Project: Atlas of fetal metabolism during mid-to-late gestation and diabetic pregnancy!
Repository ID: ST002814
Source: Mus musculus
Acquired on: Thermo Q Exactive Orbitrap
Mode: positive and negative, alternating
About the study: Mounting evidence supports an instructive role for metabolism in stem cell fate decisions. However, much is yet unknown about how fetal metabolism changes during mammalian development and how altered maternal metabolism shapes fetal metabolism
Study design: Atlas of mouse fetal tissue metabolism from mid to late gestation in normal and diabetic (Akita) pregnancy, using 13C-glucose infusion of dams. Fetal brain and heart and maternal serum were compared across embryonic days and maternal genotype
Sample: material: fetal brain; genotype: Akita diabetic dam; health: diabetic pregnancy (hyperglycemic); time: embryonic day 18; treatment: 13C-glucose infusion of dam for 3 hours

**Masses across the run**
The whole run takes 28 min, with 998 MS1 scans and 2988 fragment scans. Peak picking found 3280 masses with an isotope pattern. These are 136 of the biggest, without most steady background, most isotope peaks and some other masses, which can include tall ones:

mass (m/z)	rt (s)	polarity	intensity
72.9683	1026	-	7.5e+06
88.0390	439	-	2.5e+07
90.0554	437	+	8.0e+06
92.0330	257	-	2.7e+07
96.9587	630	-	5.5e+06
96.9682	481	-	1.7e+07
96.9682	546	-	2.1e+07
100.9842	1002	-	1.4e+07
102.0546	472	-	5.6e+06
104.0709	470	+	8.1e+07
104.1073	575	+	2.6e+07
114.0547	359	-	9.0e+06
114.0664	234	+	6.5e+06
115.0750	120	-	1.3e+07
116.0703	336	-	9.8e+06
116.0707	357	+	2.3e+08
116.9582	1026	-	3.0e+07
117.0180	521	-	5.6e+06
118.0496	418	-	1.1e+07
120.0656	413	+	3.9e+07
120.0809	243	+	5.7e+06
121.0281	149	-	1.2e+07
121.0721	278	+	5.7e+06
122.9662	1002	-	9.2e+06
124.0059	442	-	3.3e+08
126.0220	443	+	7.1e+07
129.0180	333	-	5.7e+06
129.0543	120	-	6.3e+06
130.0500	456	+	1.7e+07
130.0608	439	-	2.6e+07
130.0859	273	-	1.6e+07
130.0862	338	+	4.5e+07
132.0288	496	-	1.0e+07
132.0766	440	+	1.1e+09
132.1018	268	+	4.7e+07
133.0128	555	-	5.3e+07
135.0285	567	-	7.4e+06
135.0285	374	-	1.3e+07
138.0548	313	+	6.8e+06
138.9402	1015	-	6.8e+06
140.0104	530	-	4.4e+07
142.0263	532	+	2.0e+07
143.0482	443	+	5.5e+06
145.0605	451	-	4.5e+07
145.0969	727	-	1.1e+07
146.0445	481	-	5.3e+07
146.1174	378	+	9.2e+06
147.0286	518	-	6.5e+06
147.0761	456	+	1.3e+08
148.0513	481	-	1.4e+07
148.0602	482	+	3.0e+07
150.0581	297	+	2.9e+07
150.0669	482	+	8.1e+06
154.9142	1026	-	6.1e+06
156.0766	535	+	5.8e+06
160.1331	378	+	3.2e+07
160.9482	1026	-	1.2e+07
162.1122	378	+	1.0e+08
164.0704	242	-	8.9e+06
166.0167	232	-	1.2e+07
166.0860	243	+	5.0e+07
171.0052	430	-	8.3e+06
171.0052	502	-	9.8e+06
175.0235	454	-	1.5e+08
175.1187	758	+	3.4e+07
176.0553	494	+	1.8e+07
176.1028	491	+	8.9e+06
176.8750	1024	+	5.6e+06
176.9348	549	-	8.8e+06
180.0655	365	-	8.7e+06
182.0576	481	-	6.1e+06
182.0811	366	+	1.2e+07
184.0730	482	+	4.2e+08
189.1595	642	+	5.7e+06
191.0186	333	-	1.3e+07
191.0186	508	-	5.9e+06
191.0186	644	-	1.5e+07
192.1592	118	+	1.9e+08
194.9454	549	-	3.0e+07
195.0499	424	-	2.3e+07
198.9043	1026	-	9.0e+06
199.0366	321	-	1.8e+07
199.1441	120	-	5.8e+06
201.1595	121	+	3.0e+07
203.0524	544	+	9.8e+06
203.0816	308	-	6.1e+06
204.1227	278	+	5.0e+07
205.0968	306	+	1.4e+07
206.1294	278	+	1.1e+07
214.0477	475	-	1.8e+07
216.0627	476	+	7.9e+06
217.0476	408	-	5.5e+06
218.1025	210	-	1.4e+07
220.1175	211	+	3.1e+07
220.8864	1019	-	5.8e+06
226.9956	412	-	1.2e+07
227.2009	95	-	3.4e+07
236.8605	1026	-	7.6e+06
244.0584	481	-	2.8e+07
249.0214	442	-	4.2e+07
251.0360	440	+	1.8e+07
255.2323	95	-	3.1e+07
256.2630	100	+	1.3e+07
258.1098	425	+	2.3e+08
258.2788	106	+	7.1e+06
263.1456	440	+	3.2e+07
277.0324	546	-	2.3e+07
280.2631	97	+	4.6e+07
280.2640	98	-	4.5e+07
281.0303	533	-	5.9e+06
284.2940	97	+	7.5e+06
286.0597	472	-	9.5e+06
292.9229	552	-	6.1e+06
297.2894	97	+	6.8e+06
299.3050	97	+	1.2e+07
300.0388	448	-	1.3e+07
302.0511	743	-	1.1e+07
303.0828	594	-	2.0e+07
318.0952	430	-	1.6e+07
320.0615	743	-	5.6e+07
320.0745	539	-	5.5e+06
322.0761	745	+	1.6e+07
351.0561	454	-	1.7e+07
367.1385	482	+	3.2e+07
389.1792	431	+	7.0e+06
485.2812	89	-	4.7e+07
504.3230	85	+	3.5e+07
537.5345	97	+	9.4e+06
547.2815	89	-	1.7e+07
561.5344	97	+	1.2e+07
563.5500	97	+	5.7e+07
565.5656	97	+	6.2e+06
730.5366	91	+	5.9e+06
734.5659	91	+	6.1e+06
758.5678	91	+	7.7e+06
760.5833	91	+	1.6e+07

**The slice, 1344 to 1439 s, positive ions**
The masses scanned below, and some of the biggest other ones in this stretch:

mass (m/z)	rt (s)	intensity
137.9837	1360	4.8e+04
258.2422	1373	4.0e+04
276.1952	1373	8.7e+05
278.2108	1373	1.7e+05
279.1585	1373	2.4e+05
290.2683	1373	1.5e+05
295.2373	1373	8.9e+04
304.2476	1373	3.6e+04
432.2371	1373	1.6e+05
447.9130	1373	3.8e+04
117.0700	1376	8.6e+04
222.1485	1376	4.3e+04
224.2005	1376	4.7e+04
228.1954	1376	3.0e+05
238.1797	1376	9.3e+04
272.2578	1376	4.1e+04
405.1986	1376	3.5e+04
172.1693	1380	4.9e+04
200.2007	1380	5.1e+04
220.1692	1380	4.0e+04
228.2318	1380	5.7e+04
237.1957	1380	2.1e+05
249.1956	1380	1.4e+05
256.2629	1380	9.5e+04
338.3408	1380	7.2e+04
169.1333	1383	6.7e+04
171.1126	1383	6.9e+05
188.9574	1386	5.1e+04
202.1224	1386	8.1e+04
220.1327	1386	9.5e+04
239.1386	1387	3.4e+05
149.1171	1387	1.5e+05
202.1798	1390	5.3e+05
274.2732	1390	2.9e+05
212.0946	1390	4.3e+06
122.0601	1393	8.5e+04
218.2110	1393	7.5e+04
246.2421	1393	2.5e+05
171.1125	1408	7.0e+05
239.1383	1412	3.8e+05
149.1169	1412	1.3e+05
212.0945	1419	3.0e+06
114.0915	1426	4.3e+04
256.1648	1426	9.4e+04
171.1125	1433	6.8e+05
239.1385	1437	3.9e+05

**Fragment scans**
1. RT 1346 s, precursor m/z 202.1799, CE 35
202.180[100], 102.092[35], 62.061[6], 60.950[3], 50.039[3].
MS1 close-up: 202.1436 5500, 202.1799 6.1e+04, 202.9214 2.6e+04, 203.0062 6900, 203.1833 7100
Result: [M+H]+ of C11H23NO2, probably 4-Hydroxy-1-(2-hydroxyethyl)-2,2,6,6-tetramethylpiperidine, CC1(C)CC(O)CC(C)(C)N1CCO. Confidence 0.77.
Structure candidates for C11H23NO2 [M+H]+, most likely first:
  4-Hydroxy-1-(2-hydroxyethyl)-2,2,6,6-tetramethylpiperidine, CC1(C)CC(O)CC(C)(C)N1CCO: 0.77
  1-(methoxymethyl)-2,2,6,6-tetramethylpiperidin-4-ol, COCN1C(C)(C)CC(O)CC1(C)C: 0.03
  something else: 0.20
Peak assignments:
  202.180 = C11H24NO2+ precursor
  102.092 = C5H12NO+
  62.061 = C2H8NO+

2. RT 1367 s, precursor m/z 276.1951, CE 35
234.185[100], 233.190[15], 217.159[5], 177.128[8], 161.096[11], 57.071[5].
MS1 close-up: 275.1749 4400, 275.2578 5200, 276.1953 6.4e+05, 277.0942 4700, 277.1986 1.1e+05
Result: Composition C17H26NO2+; not identified further. Confidence 0.99.
Peak assignments:
  234.185 = C15H24NO+ (C2H2O lost)
  233.190 = C16H25O+ (HNCO lost)
  217.159 = C15H21O+ (C2H5NO lost)
  177.128 = C12H17O+ (C5H9NO lost)
  161.096 = C11H13O+
  57.071 = C4H9+

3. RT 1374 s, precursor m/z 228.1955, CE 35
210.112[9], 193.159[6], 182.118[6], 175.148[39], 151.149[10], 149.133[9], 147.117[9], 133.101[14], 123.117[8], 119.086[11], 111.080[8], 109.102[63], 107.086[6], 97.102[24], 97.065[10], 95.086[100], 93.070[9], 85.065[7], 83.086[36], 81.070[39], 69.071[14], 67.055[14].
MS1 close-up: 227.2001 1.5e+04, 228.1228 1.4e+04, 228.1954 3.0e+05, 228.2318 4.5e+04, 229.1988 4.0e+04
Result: Composition C13H26NO2+; not identified further. Confidence 1.00. Class: Fatty Acyls.
Peak assignments:
  193.159 = C13H21O+ (H2O + NH3 lost)
  175.148 = C13H19+ (2 H2O + NH3 lost)
  151.149 = C11H19+ (C2H7NO2 lost)
  149.133 = C11H17+
  147.117 = C11H15+
  133.101 = C10H13+
  123.117 = C9H15+
  119.086 = C9H11+
  111.080 = C7H11O+
  109.102 = C8H13+
  107.086 = C8H11+
  97.102 = C7H13+
  97.065 = C6H9O+
  95.086 = C7H11+
  93.070 = C7H9+
  85.065 = C5H9O+
  83.086 = C6H11+
  81.070 = C6H9+
  69.071 = C5H9+
  67.055 = C5H7+

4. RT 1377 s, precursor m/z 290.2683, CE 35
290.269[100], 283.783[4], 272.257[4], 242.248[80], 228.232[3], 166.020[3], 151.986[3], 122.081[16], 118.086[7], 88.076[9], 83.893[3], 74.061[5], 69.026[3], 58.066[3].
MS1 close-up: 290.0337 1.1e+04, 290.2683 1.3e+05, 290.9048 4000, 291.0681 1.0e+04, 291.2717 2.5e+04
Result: Ion C16H36NO3+, likely [M+H]+ of C16H35NO3; structure open. Confidence 0.78. Class: Organonitrogen compounds.
Structure candidates for C16H35NO3 [M+H]+, most likely first:
  N,N-bis(2-hydroxyethyl)dodecan-1-amine oxide, CCCCCCCCCCCC[N+]([O-])(CCO)CCO: 0.46
  something else: 0.54
Peak assignments:
  290.269 = C16H36NO3+ precursor
  242.248 = C15H32NO+ (CH4O2 lost)
  122.081 = C4H12NO3+
  118.086 = C5H12NO2+
  88.076 = C4H10NO+
  74.061 = C3H8NO+
  58.066 = C3H8N+

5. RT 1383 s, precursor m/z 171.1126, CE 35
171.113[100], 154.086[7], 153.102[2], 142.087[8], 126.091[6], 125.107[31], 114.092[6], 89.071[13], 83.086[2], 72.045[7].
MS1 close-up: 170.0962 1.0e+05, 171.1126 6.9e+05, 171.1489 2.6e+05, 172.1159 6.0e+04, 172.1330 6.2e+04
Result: Composition C8H15N2O2+; not identified further. Confidence 0.99.
Structure candidates for C8H14N2O2 [M+H]+, most likely first:
  1,5-diazecane-2,6-dione, O=C1CCCCNC(=O)CCN1: 0.10
  something else: 0.90
Peak assignments:
  171.113 = C8H15N2O2+ precursor
  154.086 = C8H12NO2+ (NH3 lost)
  153.102 = C8H13N2O+ (H2O lost)
  142.087 = C7H12NO2+ (CH3N lost)
  126.091 = C7H12NO+ (CH3NO lost)
  125.107 = C7H13N2+ (CH2O2 lost)
  114.092 = C6H12NO+ (C2H3NO lost)
  89.071 = C3H9N2O+ (C5H6O lost)
  83.086 = C6H11+ (C2H4N2O2 lost)
  72.045 = C3H6NO+ (C5H9NO lost)

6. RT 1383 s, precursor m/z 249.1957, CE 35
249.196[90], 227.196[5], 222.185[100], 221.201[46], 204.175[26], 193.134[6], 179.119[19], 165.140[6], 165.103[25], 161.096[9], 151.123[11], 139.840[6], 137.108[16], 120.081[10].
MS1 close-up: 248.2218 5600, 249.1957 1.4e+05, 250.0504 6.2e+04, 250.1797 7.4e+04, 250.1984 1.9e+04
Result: Composition C15H25N2O+; not identified further. Confidence 0.92.
Peak assignments:
  249.196 = C15H25N2O+ precursor
  222.185 = C14H24NO+ (HCN lost)
  221.201 = C14H25N2+ (CO lost)
  204.175 = C14H22N+ (CH3NO lost)
  193.134 = C11H17N2O+ (C4H8 lost)
  179.119 = C10H15N2O+ (C5H10 lost)
  165.140 = C10H17N2+ (C5H8O lost)
  165.103 = C9H13N2O+ (C6H12 lost)
  161.096 = C11H13O+ (C4H12N2 lost)
  151.123 = C9H15N2+ (C6H10O lost)
  137.108 = C8H13N2+
  120.081 = C8H10N+

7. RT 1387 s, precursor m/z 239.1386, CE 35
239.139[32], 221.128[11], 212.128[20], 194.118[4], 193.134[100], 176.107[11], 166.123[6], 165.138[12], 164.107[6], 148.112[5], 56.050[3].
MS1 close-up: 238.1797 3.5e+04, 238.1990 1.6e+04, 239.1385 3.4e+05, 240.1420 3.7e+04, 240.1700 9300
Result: Composition C12H19N2O3+; not identified further. Confidence 0.98. Class: Carboxylic acids and derivatives.
Structure candidates for C12H18N2O3 [M+H]+, most likely first:
  O=C(O)C1C2CNCC(C2)C2CCCC(=O)N21: 0.04
  2-amino-6-(2-formyl-5-methylpyrrol-1-yl)hexanoic acid, Cc1ccc(C=O)n1CCCCC(N)C(=O)O (in silico): 0.04
  O=C(O)C1CC2(CN1)CC1(CCCC1)NC2=O: 0.03
  something else: 0.89
Peak assignments:
  239.139 = C12H19N2O3+ precursor
  221.128 = C12H17N2O2+ (H2O lost)
  212.128 = C11H18NO3+ (HCN lost)
  194.118 = C11H16NO2+ (CH3NO lost)
  193.134 = C11H17N2O+ (CH2O2 lost)
  176.107 = C11H14NO+ (CH5NO2 lost)
  166.123 = C10H16NO+ (C2H3NO2 lost)
  165.138 = C10H17N2+ (C2H2O3 lost)
  164.107 = C10H14NO+ (C2H5NO2 lost)
  148.112 = C10H14N+ (C2H5NO3 lost)

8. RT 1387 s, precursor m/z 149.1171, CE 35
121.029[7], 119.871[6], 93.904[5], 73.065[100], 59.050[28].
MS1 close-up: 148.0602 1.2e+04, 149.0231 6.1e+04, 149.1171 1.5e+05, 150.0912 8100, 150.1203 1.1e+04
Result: Ion C7H17O3+, likely [M+H]+ of C7H16O3; structure open. Confidence 0.98. Class: Organooxygen compounds.
Structure candidates for C7H16O3 [M+H]+, most likely first:
  1-(1-methoxypropan-2-yloxy)propan-2-ol, COCC(C)OCC(C)O: 0.21
  2-(2-methoxypropoxy)propan-1-ol, COC(C)COC(C)CO: 0.03
  something else: 0.76
Peak assignments:
  73.065 = C4H9O+ (C3H8O2 lost)
  59.050 = C3H7O+ (C4H10O2 lost)

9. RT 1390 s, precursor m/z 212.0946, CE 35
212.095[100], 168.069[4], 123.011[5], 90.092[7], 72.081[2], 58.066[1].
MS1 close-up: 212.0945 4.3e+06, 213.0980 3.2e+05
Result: Composition C7H18NO4S+; not identified further. Confidence 1.00. Class: Organic sulfonic acids and derivatives.
Peak assignments:
  212.095 = C7H18NO4S+ precursor
  168.069 = C5H14NO3S+ (C2H4O lost)
  123.011 = C3H7O3S+ (C4H11NO lost)
  90.092 = C4H12NO+
  72.081 = C4H10N+
  58.066 = C3H8N+

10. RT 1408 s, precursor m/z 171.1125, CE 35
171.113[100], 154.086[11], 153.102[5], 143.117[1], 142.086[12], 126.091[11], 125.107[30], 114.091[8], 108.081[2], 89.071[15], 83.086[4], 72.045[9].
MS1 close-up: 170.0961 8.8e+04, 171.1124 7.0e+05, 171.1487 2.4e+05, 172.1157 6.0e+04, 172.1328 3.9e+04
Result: Composition C8H15N2O2+; not identified further. Confidence 0.99.
Structure candidates for C8H14N2O2 [M+H]+, most likely first:
  1,5-diazecane-2,6-dione, O=C1CCCCNC(=O)CCN1: 0.10
  something else: 0.90
Peak assignments:
  171.113 = C8H15N2O2+ precursor
  154.086 = C8H12NO2+ (NH3 lost)
  153.102 = C8H13N2O+ (H2O lost)
  142.086 = C7H12NO2+ (CH3N lost)
  126.091 = C7H12NO+ (CH3NO lost)
  125.107 = C7H13N2+ (CH2O2 lost)
  114.091 = C6H12NO+ (C2H3NO lost)
  108.081 = C7H10N+ (CH5NO2 lost)
  89.071 = C3H9N2O+ (C5H6O lost)
  83.086 = C6H11+ (C2H4N2O2 lost)
  72.045 = C3H6NO+ (C5H9NO lost)

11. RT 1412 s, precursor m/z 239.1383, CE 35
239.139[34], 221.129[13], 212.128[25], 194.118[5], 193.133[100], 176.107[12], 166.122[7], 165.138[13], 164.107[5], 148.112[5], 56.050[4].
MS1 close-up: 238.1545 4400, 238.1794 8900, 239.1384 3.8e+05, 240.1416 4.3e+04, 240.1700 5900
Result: Composition C12H19N2O3+; not identified further. Confidence 0.98.
Structure candidates for C12H18N2O3 [M+H]+, most likely first:
  O=C(O)C1C2CNCC(C2)C2CCCC(=O)N21: 0.04
  2-amino-6-(2-formyl-5-methylpyrrol-1-yl)hexanoic acid, Cc1ccc(C=O)n1CCCCC(N)C(=O)O (in silico): 0.04
  O=C(O)C1CC2(CN1)CC1(CCCC1)NC2=O: 0.03
  something else: 0.89
Peak assignments:
  239.139 = C12H19N2O3+ precursor
  221.129 = C12H17N2O2+ (H2O lost)
  212.128 = C11H18NO3+ (HCN lost)
  194.118 = C11H16NO2+ (CH3NO lost)
  193.133 = C11H17N2O+ (CH2O2 lost)
  176.107 = C11H14NO+ (CH5NO2 lost)
  166.122 = C10H16NO+ (C2H3NO2 lost)
  165.138 = C10H17N2+ (C2H2O3 lost)
  164.107 = C10H14NO+ (C2H5NO2 lost)
  148.112 = C10H14N+ (C2H5NO3 lost)
  56.050 = C3H6N+

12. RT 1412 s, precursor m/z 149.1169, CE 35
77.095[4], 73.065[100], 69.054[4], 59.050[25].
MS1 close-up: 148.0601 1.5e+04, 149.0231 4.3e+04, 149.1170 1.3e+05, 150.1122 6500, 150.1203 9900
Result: Composition C7H17O3+; not identified further. Confidence 0.98.
Peak assignments:
  73.065 = C4H9O+ (C3H8O2 lost)
  59.050 = C3H7O+ (C4H10O2 lost)

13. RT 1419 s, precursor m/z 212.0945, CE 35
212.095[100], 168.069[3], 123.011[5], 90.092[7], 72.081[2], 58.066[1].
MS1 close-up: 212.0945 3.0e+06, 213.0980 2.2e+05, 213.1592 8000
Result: Composition C7H18NO4S+; not identified further. Confidence 1.00.
Peak assignments:
  212.095 = C7H18NO4S+ precursor
  168.069 = C5H14NO3S+ (C2H4O lost)
  123.011 = C3H7O3S+ (C4H11NO lost)
  90.092 = C4H12NO+
  72.081 = C4H10N+
  58.066 = C3H8N+

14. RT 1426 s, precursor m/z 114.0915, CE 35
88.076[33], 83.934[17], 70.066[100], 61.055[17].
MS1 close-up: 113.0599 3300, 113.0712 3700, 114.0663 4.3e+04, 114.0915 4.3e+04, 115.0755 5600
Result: Composition C6H12NO+; not identified further. Confidence 0.92.
Structure candidates for C6H11NO [M+H]+, most likely first:
  2,4,5-trimethyl-2,5-dihydro-1,3-oxazole, CC1=NC(C)OC1C: 0.26
  something else: 0.74
Peak assignments:
  88.076 = C4H10NO+ (C2H2 lost)
  70.066 = C4H8N+ (C2H4O lost)

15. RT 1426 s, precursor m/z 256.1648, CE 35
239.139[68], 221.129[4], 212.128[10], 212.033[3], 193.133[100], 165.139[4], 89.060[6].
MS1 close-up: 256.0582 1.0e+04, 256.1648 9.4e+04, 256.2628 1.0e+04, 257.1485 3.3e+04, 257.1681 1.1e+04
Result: Ion C12H22N3O3+, likely [M+NH4]+ of C12H18N2O3; structure open. Confidence 0.94.
Peak assignments:
  239.139 = C12H19N2O3+ (NH3 lost)
  221.129 = C12H17N2O2+ (H2O + NH3 lost)
  212.128 = C11H18NO3+ (CH4N2 lost)
  193.133 = C11H17N2O+ (CH5NO2 lost)

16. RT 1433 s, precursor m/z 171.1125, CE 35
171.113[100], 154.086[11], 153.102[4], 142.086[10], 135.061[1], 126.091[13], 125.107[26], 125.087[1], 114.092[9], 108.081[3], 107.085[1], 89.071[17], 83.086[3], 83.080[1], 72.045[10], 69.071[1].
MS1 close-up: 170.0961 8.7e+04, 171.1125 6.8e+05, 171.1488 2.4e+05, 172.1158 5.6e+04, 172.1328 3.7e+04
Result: Composition C8H15N2O2+; not identified further. Confidence 0.99.
Structure candidates for C8H14N2O2 [M+H]+, most likely first:
  1,5-diazecane-2,6-dione, O=C1CCCCNC(=O)CCN1: 0.10
  something else: 0.90
Peak assignments:
  171.113 = C8H15N2O2+ precursor
  154.086 = C8H12NO2+ (NH3 lost)
  153.102 = C8H13N2O+ (H2O lost)
  142.086 = C7H12NO2+ (CH3N lost)
  126.091 = C7H12NO+ (CH3NO lost)
  125.107 = C7H13N2+ (CH2O2 lost)
  114.092 = C6H12NO+ (C2H3NO lost)
  108.081 = C7H10N+ (CH5NO2 lost)
  89.071 = C3H9N2O+ (C5H6O lost)
  83.086 = C6H11+ (C2H4N2O2 lost)
  72.045 = C3H6NO+ (C5H9NO lost)

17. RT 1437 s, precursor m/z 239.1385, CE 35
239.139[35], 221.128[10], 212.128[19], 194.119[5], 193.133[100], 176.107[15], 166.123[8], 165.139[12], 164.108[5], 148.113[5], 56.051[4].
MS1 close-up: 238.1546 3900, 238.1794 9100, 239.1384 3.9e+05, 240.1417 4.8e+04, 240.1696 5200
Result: Composition C12H19N2O3+; not identified further. Confidence 0.98. Class: Carboxylic acids and derivatives.
Structure candidates for C12H18N2O3 [M+H]+, most likely first:
  O=C(O)C1C2CNCC(C2)C2CCCC(=O)N21: 0.04
  2-amino-6-(2-formyl-5-methylpyrrol-1-yl)hexanoic acid, Cc1ccc(C=O)n1CCCCC(N)C(=O)O (in silico): 0.04
  O=C(O)C1CC2(CN1)CC1(CCCC1)NC2=O: 0.03
  something else: 0.89
Peak assignments:
  239.139 = C12H19N2O3+ precursor
  221.128 = C12H17N2O2+ (H2O lost)
  212.128 = C11H18NO3+ (HCN lost)
  194.119 = C11H16NO2+ (CH3NO lost)
  193.133 = C11H17N2O+ (CH2O2 lost)
  176.107 = C11H14NO+ (CH5NO2 lost)
  166.123 = C10H16NO+ (C2H3NO2 lost)
  165.139 = C10H17N2+ (C2H2O3 lost)
  148.113 = C10H14N+ (C2H5NO3 lost)

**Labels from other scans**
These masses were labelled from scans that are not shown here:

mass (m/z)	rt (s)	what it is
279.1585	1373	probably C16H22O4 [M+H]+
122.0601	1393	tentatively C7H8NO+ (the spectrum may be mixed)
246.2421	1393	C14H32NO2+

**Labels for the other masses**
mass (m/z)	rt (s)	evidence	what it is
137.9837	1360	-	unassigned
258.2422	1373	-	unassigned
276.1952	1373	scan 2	C17H26NO2+
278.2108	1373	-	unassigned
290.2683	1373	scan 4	probably C16H35NO3 [M+H]+
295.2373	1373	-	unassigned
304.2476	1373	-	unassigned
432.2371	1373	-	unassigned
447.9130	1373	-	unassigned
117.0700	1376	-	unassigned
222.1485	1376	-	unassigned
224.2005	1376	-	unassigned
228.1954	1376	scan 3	C13H26NO2+
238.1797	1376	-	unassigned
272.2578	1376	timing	probably [M+H-H2O]+ of the molecule that gives 290.2683 (C16H35NO3)
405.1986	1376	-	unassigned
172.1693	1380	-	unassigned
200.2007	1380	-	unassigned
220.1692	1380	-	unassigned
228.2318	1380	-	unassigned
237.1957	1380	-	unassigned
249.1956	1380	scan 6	C15H25N2O+
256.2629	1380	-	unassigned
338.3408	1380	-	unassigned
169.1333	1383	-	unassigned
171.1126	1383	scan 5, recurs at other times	C8H15N2O2+ (perhaps background, or a peak's tail)
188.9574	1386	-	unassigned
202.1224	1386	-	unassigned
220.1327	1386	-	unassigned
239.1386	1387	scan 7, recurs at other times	C12H19N2O3+ (perhaps background, or a peak's tail)
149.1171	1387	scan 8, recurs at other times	probably C7H16O3 [M+H]+ (perhaps background, or a peak's tail)
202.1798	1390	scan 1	likely 4-Hydroxy-1-(2-hydroxyethyl)-2,2,6,6-tetramethylpiperidine, C11H23NO2 [M+H]+, usually a lab contaminant
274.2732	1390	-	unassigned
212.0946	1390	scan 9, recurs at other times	C7H18NO4S+ (perhaps background, or a peak's tail)
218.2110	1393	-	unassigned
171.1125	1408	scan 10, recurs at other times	C8H15N2O2+ (perhaps background, or a peak's tail)
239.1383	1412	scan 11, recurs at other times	C12H19N2O3+ (perhaps background, or a peak's tail)
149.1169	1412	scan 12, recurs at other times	C7H17O3+ (perhaps background, or a peak's tail)
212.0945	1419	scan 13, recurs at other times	C7H18NO4S+ (perhaps background, or a peak's tail)
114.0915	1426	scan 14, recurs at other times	C6H12NO+ (perhaps background, or a peak's tail)
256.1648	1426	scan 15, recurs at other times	probably C12H18N2O3 [M+NH4]+ (perhaps background, or a peak's tail)
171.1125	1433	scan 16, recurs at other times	C8H15N2O2+ (perhaps background, or a peak's tail)
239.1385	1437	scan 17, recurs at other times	C12H19N2O3+ (perhaps background, or a peak's tail)

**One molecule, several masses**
- At 1373 s, 2 masses probably come from one molecule, C16H35NO3: 290.2683 [M+H]+ and 272.2578 [M+H-H2O]+.